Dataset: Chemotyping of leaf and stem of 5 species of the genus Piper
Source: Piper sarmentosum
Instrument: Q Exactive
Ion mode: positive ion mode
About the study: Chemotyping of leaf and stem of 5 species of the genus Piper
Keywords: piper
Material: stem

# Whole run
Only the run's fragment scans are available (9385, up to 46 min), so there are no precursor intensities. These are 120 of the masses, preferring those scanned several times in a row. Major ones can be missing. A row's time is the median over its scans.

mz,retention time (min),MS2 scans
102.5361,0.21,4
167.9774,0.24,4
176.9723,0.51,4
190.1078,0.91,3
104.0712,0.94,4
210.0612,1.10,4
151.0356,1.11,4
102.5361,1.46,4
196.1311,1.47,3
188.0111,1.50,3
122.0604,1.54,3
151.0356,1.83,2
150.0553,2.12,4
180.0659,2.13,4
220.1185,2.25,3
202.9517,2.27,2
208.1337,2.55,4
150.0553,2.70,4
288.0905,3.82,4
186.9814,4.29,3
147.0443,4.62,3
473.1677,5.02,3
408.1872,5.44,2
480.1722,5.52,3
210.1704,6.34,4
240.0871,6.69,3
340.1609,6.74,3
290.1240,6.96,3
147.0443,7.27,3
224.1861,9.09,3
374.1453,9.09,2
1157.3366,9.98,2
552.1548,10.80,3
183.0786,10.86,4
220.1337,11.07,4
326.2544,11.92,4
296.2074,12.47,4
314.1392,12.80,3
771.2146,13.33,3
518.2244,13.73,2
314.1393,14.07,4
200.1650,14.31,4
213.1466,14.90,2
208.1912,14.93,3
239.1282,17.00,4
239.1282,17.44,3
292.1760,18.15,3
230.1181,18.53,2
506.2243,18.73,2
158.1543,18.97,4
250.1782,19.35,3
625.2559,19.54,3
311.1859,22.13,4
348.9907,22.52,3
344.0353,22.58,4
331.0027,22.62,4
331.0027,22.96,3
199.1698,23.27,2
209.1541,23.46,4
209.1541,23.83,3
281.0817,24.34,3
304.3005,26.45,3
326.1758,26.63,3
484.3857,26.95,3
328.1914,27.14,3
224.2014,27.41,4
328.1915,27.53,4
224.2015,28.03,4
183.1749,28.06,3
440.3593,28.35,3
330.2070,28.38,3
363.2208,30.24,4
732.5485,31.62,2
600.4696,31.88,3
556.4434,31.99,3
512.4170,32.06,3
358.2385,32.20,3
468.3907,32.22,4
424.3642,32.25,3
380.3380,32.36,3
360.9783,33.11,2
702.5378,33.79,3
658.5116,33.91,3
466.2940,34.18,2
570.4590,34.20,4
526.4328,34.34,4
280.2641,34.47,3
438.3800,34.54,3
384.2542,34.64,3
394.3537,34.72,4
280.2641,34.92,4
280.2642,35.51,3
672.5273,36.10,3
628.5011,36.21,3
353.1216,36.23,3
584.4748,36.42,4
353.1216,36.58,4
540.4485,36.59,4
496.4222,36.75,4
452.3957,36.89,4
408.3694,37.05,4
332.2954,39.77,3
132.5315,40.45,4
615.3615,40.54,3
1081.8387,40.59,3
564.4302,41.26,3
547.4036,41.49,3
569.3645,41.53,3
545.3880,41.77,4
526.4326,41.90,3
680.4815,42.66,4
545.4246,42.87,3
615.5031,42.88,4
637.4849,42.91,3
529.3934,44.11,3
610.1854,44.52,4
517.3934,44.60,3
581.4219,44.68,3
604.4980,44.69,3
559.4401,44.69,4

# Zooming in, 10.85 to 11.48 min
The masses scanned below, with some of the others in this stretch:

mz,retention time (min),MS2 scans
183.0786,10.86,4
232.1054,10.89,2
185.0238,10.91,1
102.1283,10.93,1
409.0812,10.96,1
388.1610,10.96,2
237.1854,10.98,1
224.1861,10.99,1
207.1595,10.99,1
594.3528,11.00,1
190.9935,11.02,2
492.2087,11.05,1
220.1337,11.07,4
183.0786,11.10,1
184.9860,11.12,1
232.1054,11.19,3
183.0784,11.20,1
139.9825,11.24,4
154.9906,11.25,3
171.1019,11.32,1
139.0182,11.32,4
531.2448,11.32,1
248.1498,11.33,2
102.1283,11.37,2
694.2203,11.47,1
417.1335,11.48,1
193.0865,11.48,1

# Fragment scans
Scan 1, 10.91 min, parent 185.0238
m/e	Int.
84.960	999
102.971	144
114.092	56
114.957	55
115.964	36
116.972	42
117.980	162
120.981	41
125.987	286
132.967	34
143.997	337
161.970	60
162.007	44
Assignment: Reads as inorganic or metal-containing ion.

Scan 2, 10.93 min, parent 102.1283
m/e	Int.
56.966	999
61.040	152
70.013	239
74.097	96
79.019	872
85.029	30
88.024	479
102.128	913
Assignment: Best ion formula, uncertain: C6H16N+. This spectrum alone may not be enough to confirm it. Some main peaks are unassigned, so the spectrum may be mixed.

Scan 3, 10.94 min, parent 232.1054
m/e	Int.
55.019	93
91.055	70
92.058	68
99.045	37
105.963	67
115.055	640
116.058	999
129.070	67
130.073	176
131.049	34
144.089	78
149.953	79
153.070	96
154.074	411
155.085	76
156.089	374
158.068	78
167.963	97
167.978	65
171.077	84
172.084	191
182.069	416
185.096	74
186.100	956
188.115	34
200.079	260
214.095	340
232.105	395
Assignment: Composition C14H15O3+; not identified further. The selected precursor is its M+1 isotope peak.

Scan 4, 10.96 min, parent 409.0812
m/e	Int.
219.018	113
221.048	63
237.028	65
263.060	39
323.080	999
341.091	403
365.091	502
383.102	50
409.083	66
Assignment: Neutral losses: CO2 to 365.091, C3H2O3 to 323.080.

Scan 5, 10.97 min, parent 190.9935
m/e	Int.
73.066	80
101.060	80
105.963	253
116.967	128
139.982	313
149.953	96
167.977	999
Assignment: Reads as inorganic or metal-containing ion.

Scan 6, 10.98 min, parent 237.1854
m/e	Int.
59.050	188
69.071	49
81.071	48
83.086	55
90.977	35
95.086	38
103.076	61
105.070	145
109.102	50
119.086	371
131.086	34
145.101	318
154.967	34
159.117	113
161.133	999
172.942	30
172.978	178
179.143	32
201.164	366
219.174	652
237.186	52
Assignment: Likely formula C15H24O2 ([M+H]+, ion C15H25O2+).
Peak formulas, by exact mass:
59.050 = C3H7O+
69.071 = C5H9+
81.071 = C6H9+
83.086 = C6H11+
103.076 = C5H11O2+
105.070 = C8H9+
109.102 = C8H13+
119.086 = C9H11+
159.117 = C12H15+
161.133 = C12H17+
201.164 = C15H21+
219.174 = C15H23O+
237.186 = precursor

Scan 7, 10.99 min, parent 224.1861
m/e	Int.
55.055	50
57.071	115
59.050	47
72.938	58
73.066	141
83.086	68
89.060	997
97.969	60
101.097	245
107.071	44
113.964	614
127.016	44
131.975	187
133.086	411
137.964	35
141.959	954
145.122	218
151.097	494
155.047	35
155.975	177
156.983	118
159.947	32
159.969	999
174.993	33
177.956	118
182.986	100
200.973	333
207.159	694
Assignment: Composition C10H26NO4+; not identified further. Some main peaks are unassigned, so the spectrum may be mixed.

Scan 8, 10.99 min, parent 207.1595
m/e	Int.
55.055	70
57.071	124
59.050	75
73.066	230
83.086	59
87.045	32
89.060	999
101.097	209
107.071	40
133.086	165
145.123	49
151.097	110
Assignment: Triethylene glycol monobutyl ether, CCCCOCCOCCOCCO; C10H22O4, [M+H]+. No standard was run. Likely class: Organooxygen compounds.
Chance of each structure for C10H22O4 [M+H]+:
Triethylene glycol monobutyl ether, CCCCOCCOCCOCCO, p=95%
none of these, p=5%
Peak formulas, by exact mass:
55.055 = C4H7+
57.071 = C4H9+
59.050 = C3H7O+
73.066 = C4H9O+
83.086 = C6H11+
89.060 = C4H9O2+
101.097 = C6H13O+
133.086 = C6H13O3+
145.123 = C8H17O2+
151.097 = C6H15O4+

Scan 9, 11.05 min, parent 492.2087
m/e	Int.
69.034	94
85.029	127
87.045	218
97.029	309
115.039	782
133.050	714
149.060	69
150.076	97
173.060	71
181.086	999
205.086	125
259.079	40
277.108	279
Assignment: Tentatively C=CCc1cc(OC)c(O)c(OC2OC(COC3OCC(O)(CO)C3O)C(O)C(O)C2O)c1 or a related isomer (C21H30O12, [M+NH4]+). Likely class: Organooxygen compounds.
Peak formulas, by exact mass:
69.034 = C4H5O+
85.029 = C4H5O2+
87.045 = C4H7O2+
97.029 = C5H5O2+
115.039 = C5H7O3+
133.050 = C5H9O4+
149.060 = C9H9O2+
150.076 = C5H12NO4+
173.060 = C11H9O2+
181.086 = C10H13O3+
205.086 = C12H13O3+

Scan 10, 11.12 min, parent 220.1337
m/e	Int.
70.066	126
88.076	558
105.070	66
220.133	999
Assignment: Likely formula C13H17NO2 ([M+H]+, ion C13H18NO2+).
Chance of each structure for C13H17NO2 [M+H]+:
1-(3-hydroxypyrrolidin-1-yl)-3-phenylpropan-1-one, O=C(CCc1ccccc1)N1CCC(O)C1, p=47%
none of these, p=53%
Peak formulas, by exact mass:
70.066 = C4H8N+
88.076 = C4H10NO+
105.070 = C8H9+
220.133 = precursor

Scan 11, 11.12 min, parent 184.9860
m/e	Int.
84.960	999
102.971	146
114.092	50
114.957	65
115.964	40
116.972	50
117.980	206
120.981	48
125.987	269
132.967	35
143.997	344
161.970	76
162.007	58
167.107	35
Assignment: Reads as inorganic or metal-containing ion.

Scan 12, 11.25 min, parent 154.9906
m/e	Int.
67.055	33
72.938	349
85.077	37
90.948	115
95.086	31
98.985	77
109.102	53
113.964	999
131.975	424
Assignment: Reads as inorganic or metal-containing ion.

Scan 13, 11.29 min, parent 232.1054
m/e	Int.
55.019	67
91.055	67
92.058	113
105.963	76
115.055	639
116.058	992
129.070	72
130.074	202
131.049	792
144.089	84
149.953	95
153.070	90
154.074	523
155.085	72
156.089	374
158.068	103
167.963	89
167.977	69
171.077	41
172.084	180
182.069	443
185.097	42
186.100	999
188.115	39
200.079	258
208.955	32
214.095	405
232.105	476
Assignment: Composition C14H15O3+; not identified further. The selected precursor is its M+1 isotope peak.

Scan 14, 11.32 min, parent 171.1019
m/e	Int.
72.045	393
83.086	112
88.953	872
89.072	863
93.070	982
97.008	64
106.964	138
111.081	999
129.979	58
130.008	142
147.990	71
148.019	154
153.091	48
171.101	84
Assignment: Likely formula C9H14O3 ([M+H]+, ion C9H15O3+).

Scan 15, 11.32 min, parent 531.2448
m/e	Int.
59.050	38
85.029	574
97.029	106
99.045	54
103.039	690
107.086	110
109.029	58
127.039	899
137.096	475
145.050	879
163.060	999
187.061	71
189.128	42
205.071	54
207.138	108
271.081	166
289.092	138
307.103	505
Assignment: Likely formula C25H38O12 ([M+H]+, ion C25H39O12+).
Peak formulas, by exact mass:
85.029 = C4H5O2+
97.029 = C5H5O2+
99.045 = C5H7O2+
103.039 = C4H7O3+
107.086 = C8H11+
109.029 = C6H5O2+
127.039 = C6H7O3+
137.096 = C9H13O+
145.050 = C6H9O4+
163.060 = C6H11O5+
187.061 = C8H11O5+
189.128 = C13H17O+
205.071 = C8H13O6+
207.138 = C13H19O2+
271.081 = C12H15O7+
289.092 = C12H17O8+
307.103 = C12H19O9+

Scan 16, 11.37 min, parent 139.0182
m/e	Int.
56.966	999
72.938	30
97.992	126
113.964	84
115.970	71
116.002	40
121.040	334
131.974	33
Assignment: Probably not a sample metabolite as such: calcium adduct ion, CaC4H7N2O+.

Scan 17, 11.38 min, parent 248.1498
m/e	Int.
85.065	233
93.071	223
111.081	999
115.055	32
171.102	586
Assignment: Likely formula C11H18O5 ([M+NH4]+, ion C11H22NO5+). Likely class: Carboxylic acids and derivatives.
Chance of each structure for C11H18O5 [M+NH4]+:
[(2S,3R,6S)-3-acetyloxy-6-methyloxan-2-yl]methyl acetate, CC(=O)OCC1OC(C)CCC1OC(C)=O, p=6%
CC(=O)OC1CC(C)OC(C)C1OC(C)=O (in silico), p=3%
[(2S,4R)-4-acetyloxy-6-methyloxan-2-yl]methyl acetate, CC(=O)OCC1CC(OC(C)=O)CC(C)O1, p=3%
none of these, p=88%
Peak formulas, by exact mass:
85.065 = C5H9O+
93.071 = C7H9+
111.081 = C7H11O+
171.102 = C9H15O3+

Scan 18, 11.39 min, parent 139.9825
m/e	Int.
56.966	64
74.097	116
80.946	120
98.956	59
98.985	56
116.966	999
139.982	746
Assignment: Reads as inorganic or metal-containing ion.

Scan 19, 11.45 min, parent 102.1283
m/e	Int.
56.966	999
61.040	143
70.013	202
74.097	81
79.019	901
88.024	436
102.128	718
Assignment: Best ion formula, uncertain: C6H16N+. This spectrum alone may not be enough to confirm it. Some main peaks are unassigned, so the spectrum may be mixed.

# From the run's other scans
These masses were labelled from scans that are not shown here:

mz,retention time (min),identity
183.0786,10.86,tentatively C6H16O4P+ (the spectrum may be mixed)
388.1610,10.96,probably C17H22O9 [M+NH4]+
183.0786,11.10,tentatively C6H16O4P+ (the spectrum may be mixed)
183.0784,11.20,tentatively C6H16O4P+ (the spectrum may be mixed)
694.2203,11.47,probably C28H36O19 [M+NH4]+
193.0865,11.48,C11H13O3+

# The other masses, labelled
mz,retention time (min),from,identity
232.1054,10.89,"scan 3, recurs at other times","perhaps an isotope peak of C14H15O3+ (perhaps background, or a peak's tail)"
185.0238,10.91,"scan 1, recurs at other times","probably an inorganic or metal-containing ion (perhaps background, or a peak's tail)"
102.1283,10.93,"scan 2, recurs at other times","tentatively C6H16N+ (the spectrum may be mixed) (perhaps background, or a peak's tail)"
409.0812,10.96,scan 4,unlabelled
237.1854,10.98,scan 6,probably C15H24O2 [M+H]+
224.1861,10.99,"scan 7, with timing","probably [M+NH4]+ of the molecule that gives 207.1595 (Triethylene glycol monobutyl ether), usually a lab contaminant"
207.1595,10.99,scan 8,"Triethylene glycol monobutyl ether, C10H22O4 [M+H]+, usually a lab contaminant"
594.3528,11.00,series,"probably a PEG-type polymer or detergent, in a series with steps of C2H4O"
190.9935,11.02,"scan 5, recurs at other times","probably an inorganic or metal-containing ion (perhaps background, or a peak's tail)"
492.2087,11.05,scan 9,"tentatively C=CCc1cc(OC)c(O)c(OC2OC(COC3OCC(O)(CO)C3O)C(O)C(O)C2O)c1 or an isomer, C21H30O12 [M+NH4]+"
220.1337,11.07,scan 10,probably C13H17NO2 [M+H]+
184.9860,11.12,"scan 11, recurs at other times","probably an inorganic or metal-containing ion (perhaps background, or a peak's tail)"
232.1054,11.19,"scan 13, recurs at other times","perhaps an isotope peak of C14H15O3+ (perhaps background, or a peak's tail)"
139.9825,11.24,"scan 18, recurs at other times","probably an inorganic or metal-containing ion (perhaps background, or a peak's tail)"
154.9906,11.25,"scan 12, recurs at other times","probably an inorganic or metal-containing ion (perhaps background, or a peak's tail)"
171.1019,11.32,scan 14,probably C9H14O3 [M+H]+
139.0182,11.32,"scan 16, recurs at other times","probably a calcium adduct ion (perhaps background, or a peak's tail)"
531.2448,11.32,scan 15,probably C25H38O12 [M+H]+
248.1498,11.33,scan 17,probably C11H18O5 [M+NH4]+
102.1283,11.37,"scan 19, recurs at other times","tentatively C6H16N+ (the spectrum may be mixed) (perhaps background, or a peak's tail)"
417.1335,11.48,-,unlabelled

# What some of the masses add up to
- At 10.99 min, 2 masses probably come from one molecule, Triethylene glycol monobutyl ether (C10H22O4), usually a lab contaminant: 207.1595 [M+H]+ and 224.1861 [M+NH4]+.